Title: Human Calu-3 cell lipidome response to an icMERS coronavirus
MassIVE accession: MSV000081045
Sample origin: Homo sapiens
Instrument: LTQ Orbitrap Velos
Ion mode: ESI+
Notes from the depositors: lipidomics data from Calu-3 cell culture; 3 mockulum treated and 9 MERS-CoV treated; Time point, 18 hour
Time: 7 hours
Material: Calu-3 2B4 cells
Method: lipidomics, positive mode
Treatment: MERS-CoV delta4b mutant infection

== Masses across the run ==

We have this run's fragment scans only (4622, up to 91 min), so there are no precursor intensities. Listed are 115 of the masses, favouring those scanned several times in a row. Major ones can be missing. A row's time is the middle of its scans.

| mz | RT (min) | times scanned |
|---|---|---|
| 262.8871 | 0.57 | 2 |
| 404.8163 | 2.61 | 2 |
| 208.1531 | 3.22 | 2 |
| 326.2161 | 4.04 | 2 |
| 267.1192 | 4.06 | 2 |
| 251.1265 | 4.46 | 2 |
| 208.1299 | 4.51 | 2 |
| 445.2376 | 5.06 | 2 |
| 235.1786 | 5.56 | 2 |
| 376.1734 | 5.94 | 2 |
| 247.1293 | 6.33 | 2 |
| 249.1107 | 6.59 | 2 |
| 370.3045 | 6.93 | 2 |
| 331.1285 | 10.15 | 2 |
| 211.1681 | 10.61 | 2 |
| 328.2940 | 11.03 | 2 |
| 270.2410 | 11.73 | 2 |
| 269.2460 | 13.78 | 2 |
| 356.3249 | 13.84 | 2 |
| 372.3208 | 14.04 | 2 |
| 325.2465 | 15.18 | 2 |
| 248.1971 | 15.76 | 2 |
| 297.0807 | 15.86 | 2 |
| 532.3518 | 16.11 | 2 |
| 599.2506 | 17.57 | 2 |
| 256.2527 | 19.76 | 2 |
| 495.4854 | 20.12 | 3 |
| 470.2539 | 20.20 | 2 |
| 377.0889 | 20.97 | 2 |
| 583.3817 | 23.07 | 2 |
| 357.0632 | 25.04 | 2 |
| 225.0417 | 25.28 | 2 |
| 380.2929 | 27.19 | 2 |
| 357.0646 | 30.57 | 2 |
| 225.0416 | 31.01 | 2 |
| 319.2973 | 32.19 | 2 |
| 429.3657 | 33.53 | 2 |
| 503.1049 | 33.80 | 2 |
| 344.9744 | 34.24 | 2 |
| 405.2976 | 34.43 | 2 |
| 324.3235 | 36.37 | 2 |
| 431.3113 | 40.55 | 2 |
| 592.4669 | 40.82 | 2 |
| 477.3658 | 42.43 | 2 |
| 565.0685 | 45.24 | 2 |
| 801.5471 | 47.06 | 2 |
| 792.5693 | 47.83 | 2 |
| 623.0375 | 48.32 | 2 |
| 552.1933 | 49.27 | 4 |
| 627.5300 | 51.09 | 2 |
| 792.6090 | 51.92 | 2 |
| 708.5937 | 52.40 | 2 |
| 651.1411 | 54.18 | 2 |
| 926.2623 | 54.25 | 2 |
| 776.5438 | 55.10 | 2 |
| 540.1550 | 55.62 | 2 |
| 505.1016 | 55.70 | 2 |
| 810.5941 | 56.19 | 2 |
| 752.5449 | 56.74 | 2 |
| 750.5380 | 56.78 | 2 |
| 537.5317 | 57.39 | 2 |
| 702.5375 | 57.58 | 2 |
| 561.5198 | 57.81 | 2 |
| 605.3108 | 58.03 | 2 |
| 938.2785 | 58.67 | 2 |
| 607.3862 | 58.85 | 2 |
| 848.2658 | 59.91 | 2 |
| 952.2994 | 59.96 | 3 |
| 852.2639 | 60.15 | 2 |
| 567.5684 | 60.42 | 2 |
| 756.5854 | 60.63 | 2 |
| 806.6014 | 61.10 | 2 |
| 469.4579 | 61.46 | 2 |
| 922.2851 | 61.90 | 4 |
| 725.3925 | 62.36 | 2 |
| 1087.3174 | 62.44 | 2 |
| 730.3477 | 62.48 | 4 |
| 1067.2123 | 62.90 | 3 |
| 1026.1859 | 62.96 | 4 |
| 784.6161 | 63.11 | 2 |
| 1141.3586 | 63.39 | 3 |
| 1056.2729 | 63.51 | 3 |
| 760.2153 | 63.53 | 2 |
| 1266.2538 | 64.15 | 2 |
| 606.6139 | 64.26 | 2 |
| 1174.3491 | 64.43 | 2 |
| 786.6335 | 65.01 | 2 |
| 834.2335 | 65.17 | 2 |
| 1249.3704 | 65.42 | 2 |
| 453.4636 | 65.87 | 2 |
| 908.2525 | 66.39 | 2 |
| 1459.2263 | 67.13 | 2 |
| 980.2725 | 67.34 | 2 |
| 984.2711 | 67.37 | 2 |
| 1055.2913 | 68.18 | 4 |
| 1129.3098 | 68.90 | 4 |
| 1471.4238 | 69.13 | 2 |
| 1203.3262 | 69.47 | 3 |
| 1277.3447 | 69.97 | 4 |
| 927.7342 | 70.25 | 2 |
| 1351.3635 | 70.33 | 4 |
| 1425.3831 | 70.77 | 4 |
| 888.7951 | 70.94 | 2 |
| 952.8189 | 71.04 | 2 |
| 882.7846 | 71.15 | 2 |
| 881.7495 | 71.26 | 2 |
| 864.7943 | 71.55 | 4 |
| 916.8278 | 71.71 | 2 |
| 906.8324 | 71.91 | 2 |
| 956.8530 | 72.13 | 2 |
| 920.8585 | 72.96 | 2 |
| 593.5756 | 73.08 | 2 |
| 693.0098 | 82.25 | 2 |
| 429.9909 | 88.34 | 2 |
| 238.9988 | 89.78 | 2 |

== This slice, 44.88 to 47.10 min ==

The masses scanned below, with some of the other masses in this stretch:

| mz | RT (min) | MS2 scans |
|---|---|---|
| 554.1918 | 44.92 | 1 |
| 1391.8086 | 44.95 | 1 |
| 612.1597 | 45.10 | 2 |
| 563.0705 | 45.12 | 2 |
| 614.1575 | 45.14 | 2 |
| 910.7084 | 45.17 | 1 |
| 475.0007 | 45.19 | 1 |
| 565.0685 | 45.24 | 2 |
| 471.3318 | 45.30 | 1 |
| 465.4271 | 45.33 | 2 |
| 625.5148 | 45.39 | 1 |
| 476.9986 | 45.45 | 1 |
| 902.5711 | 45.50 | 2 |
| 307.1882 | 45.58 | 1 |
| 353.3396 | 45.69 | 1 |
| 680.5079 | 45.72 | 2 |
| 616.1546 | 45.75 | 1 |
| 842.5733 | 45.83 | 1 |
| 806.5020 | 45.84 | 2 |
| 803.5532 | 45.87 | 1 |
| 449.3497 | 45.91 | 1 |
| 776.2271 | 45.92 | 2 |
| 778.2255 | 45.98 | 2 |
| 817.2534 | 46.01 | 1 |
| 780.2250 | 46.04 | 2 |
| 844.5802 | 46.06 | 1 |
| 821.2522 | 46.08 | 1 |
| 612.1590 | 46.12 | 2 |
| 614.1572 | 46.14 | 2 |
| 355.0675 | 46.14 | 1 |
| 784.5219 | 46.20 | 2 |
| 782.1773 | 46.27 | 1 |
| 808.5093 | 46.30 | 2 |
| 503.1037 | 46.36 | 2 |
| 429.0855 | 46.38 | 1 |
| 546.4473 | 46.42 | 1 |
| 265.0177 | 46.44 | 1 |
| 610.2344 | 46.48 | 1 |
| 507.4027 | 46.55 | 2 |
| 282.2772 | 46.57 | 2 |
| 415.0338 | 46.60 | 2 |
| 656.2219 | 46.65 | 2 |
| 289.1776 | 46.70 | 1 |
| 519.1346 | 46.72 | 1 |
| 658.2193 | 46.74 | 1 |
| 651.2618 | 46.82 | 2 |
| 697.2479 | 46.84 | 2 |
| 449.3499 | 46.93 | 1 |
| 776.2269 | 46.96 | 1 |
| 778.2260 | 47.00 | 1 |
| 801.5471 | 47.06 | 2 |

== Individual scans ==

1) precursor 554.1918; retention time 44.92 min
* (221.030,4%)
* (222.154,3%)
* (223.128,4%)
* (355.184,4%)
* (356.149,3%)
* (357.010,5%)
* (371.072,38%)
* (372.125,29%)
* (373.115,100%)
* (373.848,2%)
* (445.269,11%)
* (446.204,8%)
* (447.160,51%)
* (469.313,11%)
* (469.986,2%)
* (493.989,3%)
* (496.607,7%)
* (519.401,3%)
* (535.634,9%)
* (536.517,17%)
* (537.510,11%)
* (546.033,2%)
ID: Ranked ion formulas (unconfirmed): C28H32N3O7S+, score 0.10.

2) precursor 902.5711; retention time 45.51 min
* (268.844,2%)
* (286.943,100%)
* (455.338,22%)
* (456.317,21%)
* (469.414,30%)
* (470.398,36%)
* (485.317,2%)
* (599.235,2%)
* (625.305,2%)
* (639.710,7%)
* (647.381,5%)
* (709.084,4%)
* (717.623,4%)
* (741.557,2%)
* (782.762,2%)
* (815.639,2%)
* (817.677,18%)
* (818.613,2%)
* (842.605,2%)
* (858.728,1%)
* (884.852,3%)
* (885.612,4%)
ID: Ion formula C47H85NO13P+; adduct and structure open. Another ion of the same compound would help confirm this.
Peak assignments:
286.943 = C5H4O12P+
455.338 = C29H45NO3+•
456.317 = C21H46NO9+
470.398 = C31H52NO2+

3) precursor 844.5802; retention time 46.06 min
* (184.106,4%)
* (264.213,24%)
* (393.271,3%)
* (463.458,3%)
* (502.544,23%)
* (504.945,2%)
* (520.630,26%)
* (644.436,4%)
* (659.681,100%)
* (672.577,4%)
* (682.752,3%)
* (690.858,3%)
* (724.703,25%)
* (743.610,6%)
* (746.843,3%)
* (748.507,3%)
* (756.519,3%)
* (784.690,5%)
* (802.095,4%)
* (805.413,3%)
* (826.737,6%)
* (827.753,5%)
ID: Best ion formula, uncertain: C49H83NO8P+. Much of the strong signal is not assigned to this ion.

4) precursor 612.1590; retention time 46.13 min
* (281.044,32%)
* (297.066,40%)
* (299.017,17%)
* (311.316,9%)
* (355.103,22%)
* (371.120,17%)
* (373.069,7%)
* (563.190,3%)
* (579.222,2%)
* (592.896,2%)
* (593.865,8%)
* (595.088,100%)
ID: Likely siloxane background ion. A better scan would help confirm this.

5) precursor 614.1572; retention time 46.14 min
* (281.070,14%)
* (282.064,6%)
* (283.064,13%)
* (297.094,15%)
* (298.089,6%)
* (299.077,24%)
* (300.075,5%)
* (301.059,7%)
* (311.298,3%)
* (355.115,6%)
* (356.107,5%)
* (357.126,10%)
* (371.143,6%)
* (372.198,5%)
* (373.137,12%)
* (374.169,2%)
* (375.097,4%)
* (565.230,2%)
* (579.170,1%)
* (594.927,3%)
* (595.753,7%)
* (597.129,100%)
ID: Likely siloxane background ion. A better scan would help confirm this.

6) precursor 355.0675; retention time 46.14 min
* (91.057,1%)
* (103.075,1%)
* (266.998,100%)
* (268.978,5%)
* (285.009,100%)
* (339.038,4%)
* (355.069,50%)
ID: Likely siloxane background ion.

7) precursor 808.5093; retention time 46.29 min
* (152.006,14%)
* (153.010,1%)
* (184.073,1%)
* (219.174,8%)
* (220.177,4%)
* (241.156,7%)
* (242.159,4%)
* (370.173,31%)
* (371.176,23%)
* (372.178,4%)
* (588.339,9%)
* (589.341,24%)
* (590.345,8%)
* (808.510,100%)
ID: Best ion formula, uncertain: C48H69N3NaO6+. The selected precursor is its M+2 isotope peak.

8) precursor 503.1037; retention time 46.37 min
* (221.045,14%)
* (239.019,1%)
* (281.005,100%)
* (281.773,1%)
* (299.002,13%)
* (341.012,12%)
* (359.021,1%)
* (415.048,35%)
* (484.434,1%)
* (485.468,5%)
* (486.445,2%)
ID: Likely siloxane background ion. A better scan would help confirm this.

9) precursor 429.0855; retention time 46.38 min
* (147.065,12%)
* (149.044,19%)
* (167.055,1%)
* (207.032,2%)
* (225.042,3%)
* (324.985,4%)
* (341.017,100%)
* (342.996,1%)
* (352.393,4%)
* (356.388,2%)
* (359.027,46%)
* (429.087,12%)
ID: Likely siloxane background ion.

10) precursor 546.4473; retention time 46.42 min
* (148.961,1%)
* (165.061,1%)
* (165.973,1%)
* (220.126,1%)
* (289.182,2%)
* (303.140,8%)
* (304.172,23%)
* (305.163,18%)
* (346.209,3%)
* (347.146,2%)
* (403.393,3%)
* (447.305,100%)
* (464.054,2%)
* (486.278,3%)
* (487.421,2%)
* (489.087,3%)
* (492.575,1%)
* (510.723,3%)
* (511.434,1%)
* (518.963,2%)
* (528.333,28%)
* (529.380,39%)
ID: Best ion formula, uncertain: C34H60NO4+. A better scan would help confirm this. Much of the strong signal is not assigned to this ion.

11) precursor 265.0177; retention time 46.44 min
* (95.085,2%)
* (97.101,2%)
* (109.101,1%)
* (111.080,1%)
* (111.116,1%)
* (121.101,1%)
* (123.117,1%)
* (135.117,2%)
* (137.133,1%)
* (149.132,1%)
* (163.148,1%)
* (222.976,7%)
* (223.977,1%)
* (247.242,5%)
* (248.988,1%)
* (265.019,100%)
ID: Unknown.

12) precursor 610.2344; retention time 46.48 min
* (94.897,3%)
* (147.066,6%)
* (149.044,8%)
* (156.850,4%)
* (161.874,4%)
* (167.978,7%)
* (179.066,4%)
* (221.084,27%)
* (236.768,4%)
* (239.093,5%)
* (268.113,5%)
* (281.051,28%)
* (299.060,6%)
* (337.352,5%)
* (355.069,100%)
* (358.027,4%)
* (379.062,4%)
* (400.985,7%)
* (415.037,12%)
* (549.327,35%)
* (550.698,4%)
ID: Fragments with one fitting formula: 149.044 C5H9O5+, 147.066 C7H7N4+.

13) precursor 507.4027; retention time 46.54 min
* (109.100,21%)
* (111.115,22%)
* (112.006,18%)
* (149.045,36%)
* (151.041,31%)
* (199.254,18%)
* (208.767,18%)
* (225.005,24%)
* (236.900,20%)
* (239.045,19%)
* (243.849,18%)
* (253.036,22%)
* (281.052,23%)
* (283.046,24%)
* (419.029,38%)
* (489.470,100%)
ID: Fragments with one fitting formula: 149.045 C6H5N4O+, 109.100 C8H13+.

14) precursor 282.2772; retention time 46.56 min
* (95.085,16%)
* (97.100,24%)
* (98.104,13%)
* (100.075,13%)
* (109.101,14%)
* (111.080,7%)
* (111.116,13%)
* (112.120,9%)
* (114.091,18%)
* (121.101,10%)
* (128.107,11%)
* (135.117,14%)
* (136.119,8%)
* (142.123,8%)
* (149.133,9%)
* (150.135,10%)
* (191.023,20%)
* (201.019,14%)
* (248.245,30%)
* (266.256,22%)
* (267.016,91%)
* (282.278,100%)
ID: Ion formula C18H36NO+; adduct and structure open.

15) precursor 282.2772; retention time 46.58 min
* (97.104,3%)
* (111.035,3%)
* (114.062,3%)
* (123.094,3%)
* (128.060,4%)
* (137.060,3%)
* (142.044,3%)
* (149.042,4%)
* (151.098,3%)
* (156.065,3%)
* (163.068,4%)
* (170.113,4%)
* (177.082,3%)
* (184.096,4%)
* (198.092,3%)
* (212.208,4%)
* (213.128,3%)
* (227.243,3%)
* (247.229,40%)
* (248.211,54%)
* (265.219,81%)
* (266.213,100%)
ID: Best ion formula, uncertain: C18H36NO+. Much of the strong signal is not assigned to this ion.

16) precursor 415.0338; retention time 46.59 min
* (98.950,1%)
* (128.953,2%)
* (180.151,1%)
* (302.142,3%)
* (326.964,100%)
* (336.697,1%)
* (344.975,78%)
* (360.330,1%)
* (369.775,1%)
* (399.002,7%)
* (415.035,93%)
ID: Likely inorganic or metal-containing ion.

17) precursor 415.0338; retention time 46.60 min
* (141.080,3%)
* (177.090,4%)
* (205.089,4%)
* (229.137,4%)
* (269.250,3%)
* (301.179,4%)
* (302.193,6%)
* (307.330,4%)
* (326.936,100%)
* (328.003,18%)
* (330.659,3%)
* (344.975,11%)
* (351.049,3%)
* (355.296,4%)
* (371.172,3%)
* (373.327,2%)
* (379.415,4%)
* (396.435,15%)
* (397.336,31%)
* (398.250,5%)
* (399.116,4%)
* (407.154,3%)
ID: Likely inorganic or metal-containing ion. A better scan would help confirm this.

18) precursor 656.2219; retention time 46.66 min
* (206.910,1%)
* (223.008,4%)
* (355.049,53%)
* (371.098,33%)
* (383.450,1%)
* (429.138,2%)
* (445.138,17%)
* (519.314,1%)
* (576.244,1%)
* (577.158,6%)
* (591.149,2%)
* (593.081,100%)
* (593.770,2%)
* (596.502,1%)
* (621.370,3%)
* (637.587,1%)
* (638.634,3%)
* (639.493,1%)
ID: Likely siloxane background ion. A better scan would help confirm this.

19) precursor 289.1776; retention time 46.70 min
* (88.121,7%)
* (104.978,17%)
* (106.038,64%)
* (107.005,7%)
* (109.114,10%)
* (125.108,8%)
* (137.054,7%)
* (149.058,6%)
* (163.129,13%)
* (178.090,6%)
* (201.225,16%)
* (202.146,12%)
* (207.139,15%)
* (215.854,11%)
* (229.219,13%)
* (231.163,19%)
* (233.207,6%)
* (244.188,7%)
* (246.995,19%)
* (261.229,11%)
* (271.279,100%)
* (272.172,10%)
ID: Best ion formula, uncertain: C18H25O3+. A better scan would help confirm this. Much of the strong signal is not assigned to this ion.

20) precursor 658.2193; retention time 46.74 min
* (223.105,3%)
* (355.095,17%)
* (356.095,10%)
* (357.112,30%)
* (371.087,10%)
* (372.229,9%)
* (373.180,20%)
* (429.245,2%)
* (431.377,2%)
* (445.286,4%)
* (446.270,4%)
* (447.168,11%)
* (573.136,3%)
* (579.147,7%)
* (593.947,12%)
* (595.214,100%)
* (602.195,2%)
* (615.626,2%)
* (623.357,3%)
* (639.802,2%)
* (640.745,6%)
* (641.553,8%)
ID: Ranked ion formulas (unconfirmed): C31H36N3O13+, score 0.10.

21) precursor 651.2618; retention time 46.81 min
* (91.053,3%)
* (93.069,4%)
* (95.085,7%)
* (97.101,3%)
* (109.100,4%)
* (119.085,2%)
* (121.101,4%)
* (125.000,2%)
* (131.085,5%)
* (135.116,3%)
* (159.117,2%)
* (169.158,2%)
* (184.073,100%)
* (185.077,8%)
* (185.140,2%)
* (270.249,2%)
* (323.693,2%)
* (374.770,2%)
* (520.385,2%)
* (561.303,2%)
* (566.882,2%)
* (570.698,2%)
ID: Fragments with one fitting formula: 131.085 C10H11+, 95.085 C7H11+.

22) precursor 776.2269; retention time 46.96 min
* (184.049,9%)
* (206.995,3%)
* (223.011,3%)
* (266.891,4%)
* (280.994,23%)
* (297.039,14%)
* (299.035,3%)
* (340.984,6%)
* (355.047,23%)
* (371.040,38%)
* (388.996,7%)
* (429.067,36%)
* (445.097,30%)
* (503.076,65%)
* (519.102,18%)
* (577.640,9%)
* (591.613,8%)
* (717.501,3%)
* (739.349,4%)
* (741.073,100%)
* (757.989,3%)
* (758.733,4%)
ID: Likely siloxane background ion. A better scan would help confirm this.

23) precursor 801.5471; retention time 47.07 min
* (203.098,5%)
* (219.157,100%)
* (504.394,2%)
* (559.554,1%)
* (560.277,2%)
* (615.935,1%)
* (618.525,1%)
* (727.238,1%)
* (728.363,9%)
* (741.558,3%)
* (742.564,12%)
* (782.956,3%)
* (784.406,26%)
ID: Best ion formula, uncertain: C48H73N4O6+. Another ion of the same compound would help confirm this.

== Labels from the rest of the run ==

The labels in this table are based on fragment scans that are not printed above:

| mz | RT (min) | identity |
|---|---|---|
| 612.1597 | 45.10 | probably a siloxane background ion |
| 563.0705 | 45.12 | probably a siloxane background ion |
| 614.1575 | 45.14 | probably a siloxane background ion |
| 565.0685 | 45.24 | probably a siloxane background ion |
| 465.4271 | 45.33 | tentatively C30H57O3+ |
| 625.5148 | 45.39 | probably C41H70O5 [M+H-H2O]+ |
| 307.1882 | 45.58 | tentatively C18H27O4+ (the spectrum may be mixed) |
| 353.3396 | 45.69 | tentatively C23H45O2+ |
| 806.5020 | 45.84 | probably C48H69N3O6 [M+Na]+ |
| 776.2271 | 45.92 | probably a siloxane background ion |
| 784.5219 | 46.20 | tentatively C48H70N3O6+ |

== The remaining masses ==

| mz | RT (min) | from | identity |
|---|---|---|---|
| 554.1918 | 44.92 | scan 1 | unlabelled |
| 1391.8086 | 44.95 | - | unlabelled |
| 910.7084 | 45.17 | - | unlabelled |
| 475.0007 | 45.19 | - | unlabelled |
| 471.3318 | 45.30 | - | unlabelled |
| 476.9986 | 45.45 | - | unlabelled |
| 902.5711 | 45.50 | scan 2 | probably C47H85NO13P+ |
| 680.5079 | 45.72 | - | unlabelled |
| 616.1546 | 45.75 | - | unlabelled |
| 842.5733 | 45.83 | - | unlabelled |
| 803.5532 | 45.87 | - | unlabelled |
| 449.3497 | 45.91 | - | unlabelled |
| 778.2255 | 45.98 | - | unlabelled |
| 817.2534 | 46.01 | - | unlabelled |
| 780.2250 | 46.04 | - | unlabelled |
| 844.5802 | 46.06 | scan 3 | tentatively C49H83NO8P+ (the spectrum may be mixed) |
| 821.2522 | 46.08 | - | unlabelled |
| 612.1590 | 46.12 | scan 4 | probably a siloxane background ion |
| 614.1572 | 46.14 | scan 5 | probably a siloxane background ion |
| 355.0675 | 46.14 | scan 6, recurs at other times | probably a siloxane background ion (perhaps background, or a peak's tail) |
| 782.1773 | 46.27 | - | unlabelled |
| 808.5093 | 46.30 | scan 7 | perhaps an isotope peak of C48H69N3NaO6+ |
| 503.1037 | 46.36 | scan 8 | probably a siloxane background ion |
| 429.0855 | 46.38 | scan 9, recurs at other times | probably a siloxane background ion (perhaps background, or a peak's tail) |
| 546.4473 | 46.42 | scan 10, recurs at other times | tentatively C34H60NO4+ (the spectrum may be mixed) (perhaps background, or a peak's tail) |
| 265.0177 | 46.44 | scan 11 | unlabelled |
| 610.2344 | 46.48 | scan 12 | unlabelled |
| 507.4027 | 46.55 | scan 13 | unlabelled |
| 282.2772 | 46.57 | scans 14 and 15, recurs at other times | probably C18H36NO+ (perhaps background, or a peak's tail) |
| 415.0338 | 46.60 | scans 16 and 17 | probably an inorganic or metal-containing ion |
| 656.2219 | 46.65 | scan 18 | probably a siloxane background ion |
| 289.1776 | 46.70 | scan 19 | tentatively C18H25O3+ (the spectrum may be mixed) |
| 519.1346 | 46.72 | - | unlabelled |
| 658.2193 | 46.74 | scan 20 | unlabelled |
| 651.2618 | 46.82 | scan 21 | unlabelled |
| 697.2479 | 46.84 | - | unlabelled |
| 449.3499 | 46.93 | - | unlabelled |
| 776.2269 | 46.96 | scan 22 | probably a siloxane background ion |
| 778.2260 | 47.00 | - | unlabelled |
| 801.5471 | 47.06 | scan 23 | tentatively C48H73N4O6+ |